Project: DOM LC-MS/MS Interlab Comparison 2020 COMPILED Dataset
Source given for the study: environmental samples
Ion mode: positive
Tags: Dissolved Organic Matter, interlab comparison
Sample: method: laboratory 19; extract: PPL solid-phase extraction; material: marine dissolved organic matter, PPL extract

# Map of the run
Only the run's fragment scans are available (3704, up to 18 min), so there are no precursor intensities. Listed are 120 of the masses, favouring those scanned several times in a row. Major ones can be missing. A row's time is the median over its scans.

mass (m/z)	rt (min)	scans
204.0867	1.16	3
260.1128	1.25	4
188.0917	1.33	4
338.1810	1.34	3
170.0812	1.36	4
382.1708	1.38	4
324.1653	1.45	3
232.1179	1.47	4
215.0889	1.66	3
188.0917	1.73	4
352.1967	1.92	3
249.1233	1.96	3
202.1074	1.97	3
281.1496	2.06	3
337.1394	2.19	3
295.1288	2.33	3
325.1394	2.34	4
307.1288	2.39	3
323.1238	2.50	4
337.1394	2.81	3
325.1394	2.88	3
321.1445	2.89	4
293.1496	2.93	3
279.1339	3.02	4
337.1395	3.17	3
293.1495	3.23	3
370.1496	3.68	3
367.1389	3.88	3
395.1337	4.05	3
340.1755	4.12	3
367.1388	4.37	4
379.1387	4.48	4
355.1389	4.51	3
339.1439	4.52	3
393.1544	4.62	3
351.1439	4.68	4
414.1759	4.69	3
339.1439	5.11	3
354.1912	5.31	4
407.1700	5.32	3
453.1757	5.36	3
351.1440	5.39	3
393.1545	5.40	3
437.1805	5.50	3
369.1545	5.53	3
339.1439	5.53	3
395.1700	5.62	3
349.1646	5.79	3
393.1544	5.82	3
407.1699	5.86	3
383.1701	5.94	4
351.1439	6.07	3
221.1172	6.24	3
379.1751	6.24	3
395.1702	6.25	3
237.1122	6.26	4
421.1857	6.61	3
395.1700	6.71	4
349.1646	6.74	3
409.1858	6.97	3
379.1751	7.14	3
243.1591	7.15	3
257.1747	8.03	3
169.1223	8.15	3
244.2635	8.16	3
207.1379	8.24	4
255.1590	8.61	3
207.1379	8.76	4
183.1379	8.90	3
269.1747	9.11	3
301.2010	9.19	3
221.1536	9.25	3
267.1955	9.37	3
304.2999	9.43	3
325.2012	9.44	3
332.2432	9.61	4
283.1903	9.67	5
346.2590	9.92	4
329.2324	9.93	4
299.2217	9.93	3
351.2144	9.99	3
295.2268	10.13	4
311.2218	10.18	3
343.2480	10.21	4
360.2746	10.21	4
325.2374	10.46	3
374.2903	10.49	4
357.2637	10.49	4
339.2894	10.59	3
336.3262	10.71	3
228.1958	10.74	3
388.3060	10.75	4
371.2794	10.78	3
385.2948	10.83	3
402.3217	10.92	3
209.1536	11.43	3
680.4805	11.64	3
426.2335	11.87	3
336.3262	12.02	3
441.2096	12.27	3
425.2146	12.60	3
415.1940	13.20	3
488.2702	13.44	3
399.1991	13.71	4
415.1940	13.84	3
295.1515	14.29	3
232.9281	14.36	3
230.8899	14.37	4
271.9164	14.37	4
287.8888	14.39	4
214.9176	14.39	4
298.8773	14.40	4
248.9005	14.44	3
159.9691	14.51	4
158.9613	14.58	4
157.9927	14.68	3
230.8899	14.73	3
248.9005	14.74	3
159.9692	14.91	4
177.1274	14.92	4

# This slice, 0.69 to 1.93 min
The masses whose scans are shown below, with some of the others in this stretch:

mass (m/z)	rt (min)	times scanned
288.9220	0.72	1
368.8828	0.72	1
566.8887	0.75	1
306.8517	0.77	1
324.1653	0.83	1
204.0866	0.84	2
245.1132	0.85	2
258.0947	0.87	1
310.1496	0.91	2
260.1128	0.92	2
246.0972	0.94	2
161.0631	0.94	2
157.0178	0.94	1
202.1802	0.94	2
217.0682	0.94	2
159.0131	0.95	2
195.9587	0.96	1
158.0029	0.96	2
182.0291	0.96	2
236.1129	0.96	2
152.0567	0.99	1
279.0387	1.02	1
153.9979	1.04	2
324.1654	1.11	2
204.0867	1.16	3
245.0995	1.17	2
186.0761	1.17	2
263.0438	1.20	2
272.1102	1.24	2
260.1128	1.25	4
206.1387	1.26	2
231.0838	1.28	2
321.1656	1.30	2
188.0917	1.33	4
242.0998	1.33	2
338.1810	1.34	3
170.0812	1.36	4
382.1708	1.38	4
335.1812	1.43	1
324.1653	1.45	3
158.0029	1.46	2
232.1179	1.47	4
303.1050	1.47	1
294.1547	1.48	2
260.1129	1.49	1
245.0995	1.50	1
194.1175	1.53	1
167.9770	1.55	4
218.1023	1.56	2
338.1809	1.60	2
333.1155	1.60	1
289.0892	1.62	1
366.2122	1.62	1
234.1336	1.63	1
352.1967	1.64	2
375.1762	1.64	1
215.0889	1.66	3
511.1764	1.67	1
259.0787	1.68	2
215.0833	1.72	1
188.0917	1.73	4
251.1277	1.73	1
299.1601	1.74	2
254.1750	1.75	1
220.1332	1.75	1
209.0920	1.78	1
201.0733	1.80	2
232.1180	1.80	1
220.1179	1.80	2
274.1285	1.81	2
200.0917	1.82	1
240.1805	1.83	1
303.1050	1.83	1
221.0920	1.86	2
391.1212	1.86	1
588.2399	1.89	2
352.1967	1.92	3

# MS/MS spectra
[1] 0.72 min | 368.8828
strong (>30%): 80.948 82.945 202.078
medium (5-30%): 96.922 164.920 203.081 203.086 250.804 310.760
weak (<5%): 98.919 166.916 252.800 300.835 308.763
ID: Reads as inorganic or metal-containing ion. (p = 0.80)

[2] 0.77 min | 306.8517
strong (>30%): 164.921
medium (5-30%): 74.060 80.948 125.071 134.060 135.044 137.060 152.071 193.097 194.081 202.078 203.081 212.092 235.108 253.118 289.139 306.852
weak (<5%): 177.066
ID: Small ions: 74.060 C3H8NO+.

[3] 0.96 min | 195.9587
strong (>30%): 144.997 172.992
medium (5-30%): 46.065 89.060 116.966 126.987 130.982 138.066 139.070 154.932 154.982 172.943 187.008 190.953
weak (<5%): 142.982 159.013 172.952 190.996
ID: Unknown.

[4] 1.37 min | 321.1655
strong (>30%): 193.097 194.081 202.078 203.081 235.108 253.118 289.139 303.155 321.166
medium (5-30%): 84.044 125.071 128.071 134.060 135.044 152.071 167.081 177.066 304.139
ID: Ion C13H25N2O7+, likely [M+H]+ of C13H24N2O7; structure open. (p = 0.88).
Assigned peaks:
84.044 C4H6NO+
125.071 C6H9N2O+ loss of C7H16O6
128.071 C6H10NO2+ loss of C7H15NO5
134.060 C8H8NO+
135.044 C8H7O2+
152.071 C8H10NO2+
167.081 C8H11N2O2+
193.097 C10H13N2O2+
194.081 C10H12NO3+
235.108 C12H15N2O3+
253.118 C12H17N2O4+
289.139 C12H21N2O6+ loss of CH4O
303.155 C13H23N2O6+ loss of H2O
304.139 C13H22NO7+ loss of NH3
321.166 C13H25N2O7+ precursor

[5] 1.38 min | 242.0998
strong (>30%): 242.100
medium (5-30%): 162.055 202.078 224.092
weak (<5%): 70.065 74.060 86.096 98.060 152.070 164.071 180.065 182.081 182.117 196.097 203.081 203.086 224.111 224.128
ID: Ion formula C9H17NNaO5+; adduct and structure open. Another ion of the same compound would help confirm this.

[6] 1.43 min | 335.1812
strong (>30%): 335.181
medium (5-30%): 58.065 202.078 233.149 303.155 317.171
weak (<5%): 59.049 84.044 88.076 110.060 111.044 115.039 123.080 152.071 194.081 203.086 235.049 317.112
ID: Ion formula C14H27N2O7+; adduct and structure open. Another ion of the same compound would help confirm this. (p = 0.91).
Assigned peaks:
58.065 C3H8N+
59.049 C3H7O+
84.044 C4H6NO+
88.076 C4H10NO+
110.060 C6H8NO+
111.044 C6H7O2+
115.039 C5H7O3+
152.071 C8H10NO2+
233.149 C10H21N2O4+ loss of C4H6O3
303.155 C13H23N2O6+ loss of CH4O
317.171 C14H25N2O6+ loss of H2O
335.181 C14H27N2O7+ precursor

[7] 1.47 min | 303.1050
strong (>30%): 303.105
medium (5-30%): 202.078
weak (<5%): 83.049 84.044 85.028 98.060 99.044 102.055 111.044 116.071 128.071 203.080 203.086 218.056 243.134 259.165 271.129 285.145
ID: Small ions: 128.071 C6H10NO2+, 116.071 C5H10NO2+, 111.044 C6H7O2+, 102.055 C4H8NO2+, 99.044 C5H7O2+, 98.060 C5H8NO+, 85.028 C4H5O2+, 84.044 C4H6NO+, 83.049 C5H7O+. Ranked ion formulas (unconfirmed): C17H19O3S+, score 0.23.

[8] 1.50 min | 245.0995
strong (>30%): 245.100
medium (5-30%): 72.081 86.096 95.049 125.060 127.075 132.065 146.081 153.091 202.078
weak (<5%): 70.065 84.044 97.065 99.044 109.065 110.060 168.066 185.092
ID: Small ions: 168.066 C8H10NO3+, 110.060 C6H8NO+, 109.065 C7H9O+, 95.049 C6H7O+, 86.096 C5H12N+, 84.044 C4H6NO+, 72.081 C4H10N+, 70.065 C4H8N+. Commonly read as 86.096 (leucine or isoleucine immonium), 84.044 (glutamate or glutamine fragment), 70.065 (proline immonium), though other structures fit.

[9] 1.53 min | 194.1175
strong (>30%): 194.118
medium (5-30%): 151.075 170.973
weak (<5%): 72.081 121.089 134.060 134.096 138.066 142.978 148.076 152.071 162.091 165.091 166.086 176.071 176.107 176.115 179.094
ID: Ion formula C11H16NO2+; adduct and structure open. (p = 1.00).
Assigned peaks:
72.081 C4H10N+ loss of C7H6O2
134.060 C8H8NO+ loss of C3H8O
134.096 C9H12N+ loss of C2H4O2
148.076 C9H10NO+ loss of C2H6O
151.075 C9H11O2+ loss of C2H5N
152.071 C8H10NO2+ loss of C3H6
162.091 C10H12NO+ loss of CH4O
165.091 C10H13O2+ loss of CH3N
166.086 C9H12NO2+ loss of C2H4
176.107 C11H14NO+ loss of H2O
179.094 C10H13NO2+•
194.118 C11H16NO2+ precursor

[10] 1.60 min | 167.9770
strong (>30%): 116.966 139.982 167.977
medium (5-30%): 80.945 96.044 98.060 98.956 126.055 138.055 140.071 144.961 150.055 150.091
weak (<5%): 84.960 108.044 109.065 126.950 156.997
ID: Mass differences fit CO to 139.982.

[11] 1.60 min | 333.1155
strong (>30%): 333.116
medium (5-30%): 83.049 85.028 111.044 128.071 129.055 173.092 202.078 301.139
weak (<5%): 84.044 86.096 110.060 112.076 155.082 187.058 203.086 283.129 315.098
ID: Mass differences fit C6H10O4 to 187.058. Small ions: 173.092 C7H13N2O3+, 155.082 C7H11N2O2+, 129.055 C6H9O3+, 128.071 C6H10NO2+, 112.076 C6H10NO+, 111.044 C6H7O2+, 110.060 C6H8NO+, 86.096 C5H12N+, 85.028 C4H5O2+, 84.044 C4H6NO+, 83.049 C5H7O+.

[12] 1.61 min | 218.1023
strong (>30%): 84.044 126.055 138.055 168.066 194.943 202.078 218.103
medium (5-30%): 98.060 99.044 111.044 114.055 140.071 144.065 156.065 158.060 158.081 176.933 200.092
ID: Ion formula C9H16NO5+; adduct and structure open. (p = 1.00).
Assigned peaks:
84.044 C4H6NO+ loss of C5H10O4
98.060 C5H8NO+ loss of C4H8O4
99.044 C5H7O2+ loss of C4H9NO3
111.044 C6H7O2+ loss of C3H9NO3
114.055 C5H8NO2+ loss of C4H8O3
126.055 C6H8NO2+ loss of C3H8O3
138.055 C7H8NO2+
140.071 C7H10NO2+ loss of C2H6O3
144.065 C6H10NO3+ loss of C3H6O2
156.065 C7H10NO3+ loss of C2H6O2
158.081 C7H12NO3+ loss of C2H4O2
168.066 C8H10NO3+
200.092 C9H14NO4+ loss of H2O
218.103 C9H16NO5+ precursor

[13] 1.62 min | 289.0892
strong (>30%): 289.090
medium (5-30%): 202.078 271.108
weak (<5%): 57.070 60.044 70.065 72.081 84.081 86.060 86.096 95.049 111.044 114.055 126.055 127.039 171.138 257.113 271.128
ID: Small ions: 127.039 C6H7O3+, 126.055 C6H8NO2+, 114.055 C5H8NO2+, 111.044 C6H7O2+, 95.049 C6H7O+, 86.096 C5H12N+, 86.060 C4H8NO+, 84.081 C5H10N+, 72.081 C4H10N+, 70.065 C4H8N+, 60.044 C2H6NO+, 57.070 C4H9+.

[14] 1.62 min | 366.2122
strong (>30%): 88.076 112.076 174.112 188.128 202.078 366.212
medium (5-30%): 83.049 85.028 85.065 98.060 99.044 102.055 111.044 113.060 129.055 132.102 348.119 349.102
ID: Ion C16H32NO8+, likely [M+H]+ of C16H31NO8; structure open. (p = 0.85).
Assigned peaks:
83.049 C5H7O+
85.028 C4H5O2+
85.065 C5H9O+
88.076 C4H10NO+
98.060 C5H8NO+
99.044 C5H7O2+
102.055 C4H8NO2+
111.044 C6H7O2+
112.076 C6H10NO+
113.060 C6H9O2+
129.055 C6H9O3+
132.102 C6H14NO2+
174.112 C8H16NO3+ loss of C8H16O5
188.128 C9H18NO3+ loss of C7H14O5
366.212 C16H32NO8+ precursor

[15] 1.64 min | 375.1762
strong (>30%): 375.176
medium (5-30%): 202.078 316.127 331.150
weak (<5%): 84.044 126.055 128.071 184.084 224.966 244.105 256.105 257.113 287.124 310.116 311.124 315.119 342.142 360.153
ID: Ion C16H27N2O8+, likely [M+H]+ of C16H26N2O8; structure open. This scan alone may not settle the call. (p = 0.85).
Assigned peaks:
84.044 C4H6NO+
126.055 C6H8NO2+
128.071 C6H10NO2+
184.084 C8H12N2O3+•
244.105 C10H16N2O5+•
256.105 C11H16N2O5+•
257.113 C11H17N2O5+ loss of C5H10O3
287.124 C12H19N2O6+ loss of C4H8O2
310.116 C14H18N2O6+•
311.124 C14H19N2O6+
315.119 C13H19N2O7+ loss of C3H8O
316.127 C13H20N2O7+•
331.150 C14H23N2O7+ loss of C2H4O
342.142 C15H22N2O7+•
360.153 C15H24N2O8+•
375.176 C16H27N2O8+ precursor

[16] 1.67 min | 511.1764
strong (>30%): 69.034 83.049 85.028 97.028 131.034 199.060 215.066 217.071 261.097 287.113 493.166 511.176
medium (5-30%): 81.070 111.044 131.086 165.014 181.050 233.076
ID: Mass differences fit H2O to 493.166. Small ions: 131.086 C10H11+, 131.034 C5H7O4+, 111.044 C6H7O2+, 97.028 C5H5O2+, 85.028 C4H5O2+, 83.049 C5H7O+, 81.070 C6H9+, 69.034 C4H5O+.

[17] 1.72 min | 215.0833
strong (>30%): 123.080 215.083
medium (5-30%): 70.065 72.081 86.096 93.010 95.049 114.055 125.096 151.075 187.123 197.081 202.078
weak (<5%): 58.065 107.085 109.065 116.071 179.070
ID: Small ions: 151.075 C9H11O2+, 125.096 C8H13O+, 114.055 C5H8NO2+, 95.049 C6H7O+, 86.096 C5H12N+, 72.081 C4H10N+, 70.065 C4H8N+. Commonly read as 86.096 (leucine or isoleucine immonium), though other structures fit.

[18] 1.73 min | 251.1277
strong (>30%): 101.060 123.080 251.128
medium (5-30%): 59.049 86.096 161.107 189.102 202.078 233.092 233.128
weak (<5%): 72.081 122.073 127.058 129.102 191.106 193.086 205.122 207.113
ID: Small ions: 161.107 C10H13N2+, 129.102 C6H13N2O+, 101.060 C5H9O2+, 86.096 C5H12N+, 72.081 C4H10N+, 59.049 C3H7O+. Commonly read as 86.096 (leucine or isoleucine immonium), though other structures fit.

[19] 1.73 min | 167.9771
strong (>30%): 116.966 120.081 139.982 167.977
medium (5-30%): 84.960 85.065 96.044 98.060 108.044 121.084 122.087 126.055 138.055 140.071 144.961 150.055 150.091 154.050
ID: Mass differences fit CO to 139.982.

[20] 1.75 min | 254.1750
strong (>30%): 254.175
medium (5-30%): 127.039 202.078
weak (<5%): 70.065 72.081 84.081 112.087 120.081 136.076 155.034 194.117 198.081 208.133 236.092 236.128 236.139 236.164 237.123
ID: Ion formula probably C14H24NO3+.

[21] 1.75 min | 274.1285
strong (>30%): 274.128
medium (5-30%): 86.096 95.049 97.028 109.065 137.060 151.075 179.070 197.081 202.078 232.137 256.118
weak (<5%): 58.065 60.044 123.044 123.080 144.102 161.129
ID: Ion formula probably C12H20NO6+. (p = 0.84).
Assigned peaks:
58.065 C3H8N+
60.044 C2H6NO+
86.096 C5H12N+ loss of C7H8O6
95.049 C6H7O+ loss of C6H13NO5
97.028 C5H5O2+ loss of C7H15NO4
109.065 C7H9O+ loss of C5H11NO5
123.044 C7H7O2+ loss of C5H13NO4
137.060 C8H9O2+ loss of C4H11NO4
144.102 C7H14NO2+ loss of C5H6O4
151.075 C9H11O2+ loss of C3H9NO4
179.070 C10H11O3+
197.081 C10H13O4+ loss of C2H7NO2
256.118 C12H18NO5+ loss of H2O
274.128 C12H20NO6+ precursor

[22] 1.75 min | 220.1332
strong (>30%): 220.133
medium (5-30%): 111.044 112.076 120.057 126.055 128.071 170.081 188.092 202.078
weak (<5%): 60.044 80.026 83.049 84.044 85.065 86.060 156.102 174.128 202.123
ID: Ion C13H18NO2+, likely [M+H]+ of C13H17NO2; structure open. (p = 0.78).
Assigned peaks:
60.044 C2H6NO+ loss of C11H12O
80.026 C5H4O+•
83.049 C5H7O+ loss of C8H11NO
84.044 C4H6NO+ loss of C9H12O
85.065 C5H9O+ loss of C8H9NO
86.060 C4H8NO+ loss of C9H10O
111.044 C6H7O2+ loss of C7H11N
112.076 C6H10NO+ loss of C7H8O
120.057 C8H8O+•
126.055 C6H8NO2+ loss of C7H10
128.071 C6H10NO2+ loss of C7H8
156.102 C8H14NO2+ loss of C5H4
174.128 C12H16N+ loss of CH2O2
202.123 C13H16NO+ loss of H2O
220.133 C13H18NO2+ precursor

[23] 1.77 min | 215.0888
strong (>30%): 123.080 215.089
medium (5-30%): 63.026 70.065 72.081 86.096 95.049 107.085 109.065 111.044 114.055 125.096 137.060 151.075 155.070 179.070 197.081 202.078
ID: Small ions: 72.081 C4H10N+, 70.065 C4H8N+. Commonly read as 70.065 (proline immonium), though other structures fit.

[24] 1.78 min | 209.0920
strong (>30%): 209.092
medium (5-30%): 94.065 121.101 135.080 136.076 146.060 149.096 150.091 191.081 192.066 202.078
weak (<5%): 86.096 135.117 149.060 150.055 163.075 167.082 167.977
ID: Tentatively Kynurenine, Nc1ccccc1C(=O)CC(N)C(=O)O or a related isomer (C10H12N2O3, [M+H]+). (p = 0.69).
Possible structures for C10H12N2O3 [M+H]+ (probability):
Kynurenine, Nc1ccccc1C(=O)CC(N)C(=O)O, p=31%
not listed, p=69%
Assigned peaks:
94.065 C6H8N+ loss of C4H5NO3
135.080 C9H11O+ loss of CH2N2O2
136.076 C8H10NO+ loss of C2H3NO2
146.060 C9H8NO+ loss of CH5NO2
149.060 C9H9O2+ loss of CH4N2O
150.055 C8H8NO2+ loss of C2H5NO
150.091 C9H12NO+ loss of CHNO2
167.082 C8H11N2O2+ loss of C2H2O
191.081 C10H11N2O2+ loss of H2O
192.066 C10H10NO3+ loss of NH3
209.092 C10H13N2O3+ precursor

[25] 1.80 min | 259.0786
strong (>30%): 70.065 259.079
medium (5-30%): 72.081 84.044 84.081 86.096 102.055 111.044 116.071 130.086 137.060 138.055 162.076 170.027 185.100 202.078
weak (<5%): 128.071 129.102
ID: Small ions: 138.055 C7H8NO2+, 128.071 C6H10NO2+, 116.071 C5H10NO2+, 102.055 C4H8NO2+, 84.081 C5H10N+, 84.044 C4H6NO+, 72.081 C4H10N+, 70.065 C4H8N+. Commonly read as 70.065 (proline immonium), though other structures fit.

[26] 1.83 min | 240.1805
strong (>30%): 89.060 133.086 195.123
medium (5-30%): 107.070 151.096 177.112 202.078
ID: Likely 3,6,9,12-Tetraoxatetradecan-1-ol, CCOCCOCCOCCOCCO (C10H22O5, [M+NH4]+). (p = 0.73). Likely class: Organooxygen compounds.
Possible structures for C10H22O5 [M+NH4]+ (probability):
3,6,9,12-Tetraoxatetradecan-1-ol, CCOCCOCCOCCOCCO, p=73%
not listed, p=27%
Assigned peaks:
89.060 C4H9O2+
107.070 C4H11O3+ (*OCCOCCO)
151.096 C6H15O4+ (*OCCOCCOCCO)
177.112 C8H17O4+
195.123 C8H19O5+ loss of C2H7N

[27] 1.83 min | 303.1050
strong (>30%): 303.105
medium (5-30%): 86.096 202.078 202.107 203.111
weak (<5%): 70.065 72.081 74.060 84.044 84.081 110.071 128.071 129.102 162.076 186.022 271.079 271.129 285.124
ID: Mass differences fit CH4O to 271.079. Small ions: 162.076 C6H12NO4+, 129.102 C6H13N2O+, 128.071 C6H10NO2+, 110.071 C5H8N3+, 86.096 C5H12N+, 84.081 C5H10N+, 84.044 C4H6NO+, 74.060 C3H8NO+, 72.081 C4H10N+, 70.065 C4H8N+. Commonly read as 110.071 (histidine immonium), 86.096 (leucine or isoleucine immonium), 84.081 (lysine or pipecolate immonium), though other structures fit.

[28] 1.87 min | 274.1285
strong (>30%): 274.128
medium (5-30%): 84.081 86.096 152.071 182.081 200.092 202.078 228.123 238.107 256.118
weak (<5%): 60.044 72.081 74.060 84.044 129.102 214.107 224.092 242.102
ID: Ion C12H20NO6+, likely [M+H]+ of C12H19NO6; structure open. (p = 0.85).
Assigned peaks:
60.044 C2H6NO+
72.081 C4H10N+
74.060 C3H8NO+
84.044 C4H6NO+ loss of C8H14O5
84.081 C5H10N+ loss of C7H10O6
86.096 C5H12N+ loss of C7H8O6
152.071 C8H10NO2+ loss of C4H10O4
182.081 C9H12NO3+ loss of C3H8O3
200.092 C9H14NO4+ loss of C3H6O2
214.107 C10H16NO4+ loss of C2H4O2
224.092 C11H14NO4+
228.123 C11H18NO4+ loss of CH2O2
238.107 C12H16NO4+ loss of 2 H2O
242.102 C11H16NO5+ loss of CH4O
256.118 C12H18NO5+ loss of H2O
274.128 C12H20NO6+ precursor

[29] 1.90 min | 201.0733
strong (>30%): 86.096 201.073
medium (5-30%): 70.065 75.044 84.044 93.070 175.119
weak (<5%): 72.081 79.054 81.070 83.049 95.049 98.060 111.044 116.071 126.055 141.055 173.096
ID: Small ions: 126.055 C6H8NO2+, 98.060 C5H8NO+, 84.044 C4H6NO+, 75.044 C3H7O2+, 70.065 C4H8N+.

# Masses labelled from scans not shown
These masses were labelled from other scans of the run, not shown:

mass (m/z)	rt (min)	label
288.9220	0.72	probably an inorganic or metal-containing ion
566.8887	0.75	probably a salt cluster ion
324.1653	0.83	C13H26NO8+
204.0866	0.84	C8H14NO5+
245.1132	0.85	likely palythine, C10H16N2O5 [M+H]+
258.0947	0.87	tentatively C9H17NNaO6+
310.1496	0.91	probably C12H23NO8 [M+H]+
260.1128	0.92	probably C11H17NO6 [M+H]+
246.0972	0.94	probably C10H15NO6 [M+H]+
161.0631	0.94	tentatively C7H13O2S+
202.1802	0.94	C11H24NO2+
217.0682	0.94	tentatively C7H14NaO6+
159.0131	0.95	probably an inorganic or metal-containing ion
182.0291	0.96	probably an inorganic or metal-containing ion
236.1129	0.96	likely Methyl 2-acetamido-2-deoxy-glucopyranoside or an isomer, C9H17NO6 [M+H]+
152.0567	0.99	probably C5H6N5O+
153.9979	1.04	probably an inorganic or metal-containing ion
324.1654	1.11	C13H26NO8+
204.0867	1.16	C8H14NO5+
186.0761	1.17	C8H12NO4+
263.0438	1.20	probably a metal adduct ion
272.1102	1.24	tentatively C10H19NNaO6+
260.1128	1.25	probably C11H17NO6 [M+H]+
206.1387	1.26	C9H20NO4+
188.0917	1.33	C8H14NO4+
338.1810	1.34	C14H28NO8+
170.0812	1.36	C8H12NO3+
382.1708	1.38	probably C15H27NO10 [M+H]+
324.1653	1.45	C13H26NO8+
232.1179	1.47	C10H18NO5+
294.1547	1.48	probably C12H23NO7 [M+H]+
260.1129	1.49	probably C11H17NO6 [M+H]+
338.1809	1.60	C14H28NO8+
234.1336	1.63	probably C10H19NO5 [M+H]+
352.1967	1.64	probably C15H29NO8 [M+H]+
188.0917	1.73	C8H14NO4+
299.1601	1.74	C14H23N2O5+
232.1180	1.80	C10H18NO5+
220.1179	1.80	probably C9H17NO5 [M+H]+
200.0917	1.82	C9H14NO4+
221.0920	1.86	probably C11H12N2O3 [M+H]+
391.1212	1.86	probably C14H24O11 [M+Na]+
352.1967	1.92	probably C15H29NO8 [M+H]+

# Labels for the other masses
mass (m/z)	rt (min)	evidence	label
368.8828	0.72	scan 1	probably an inorganic or metal-containing ion
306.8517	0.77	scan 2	no label
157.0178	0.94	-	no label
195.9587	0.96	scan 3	no label
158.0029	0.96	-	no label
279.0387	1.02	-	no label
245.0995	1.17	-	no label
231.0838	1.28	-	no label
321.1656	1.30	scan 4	probably C13H24N2O7 [M+H]+
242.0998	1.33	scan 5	probably C9H17NNaO5+
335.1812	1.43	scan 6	probably C14H27N2O7+
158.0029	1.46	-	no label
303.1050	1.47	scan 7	no label
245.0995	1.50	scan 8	no label
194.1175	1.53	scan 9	C11H16NO2+
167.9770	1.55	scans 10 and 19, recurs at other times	no label (perhaps background, or a peak's tail)
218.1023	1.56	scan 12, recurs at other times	C9H16NO5+ (perhaps background, or a peak's tail)
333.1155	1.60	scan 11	no label
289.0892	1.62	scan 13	no label
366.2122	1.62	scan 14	probably C16H31NO8 [M+H]+
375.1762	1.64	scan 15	probably C16H26N2O8 [M+H]+
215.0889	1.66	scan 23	no label
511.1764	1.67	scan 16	no label
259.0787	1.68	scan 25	no label
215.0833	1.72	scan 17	no label
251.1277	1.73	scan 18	no label
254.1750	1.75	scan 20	tentatively C14H24NO3+
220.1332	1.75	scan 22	probably C13H17NO2 [M+H]+
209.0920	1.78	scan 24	tentatively Kynurenine or an isomer, C10H12N2O3 [M+H]+
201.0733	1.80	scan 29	no label
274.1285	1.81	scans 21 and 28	probably C12H19NO6 [M+H]+
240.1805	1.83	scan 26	likely 3,6,9,12-Tetraoxatetradecan-1-ol, C10H22O5 [M+NH4]+, usually a lab contaminant
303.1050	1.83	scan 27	no label
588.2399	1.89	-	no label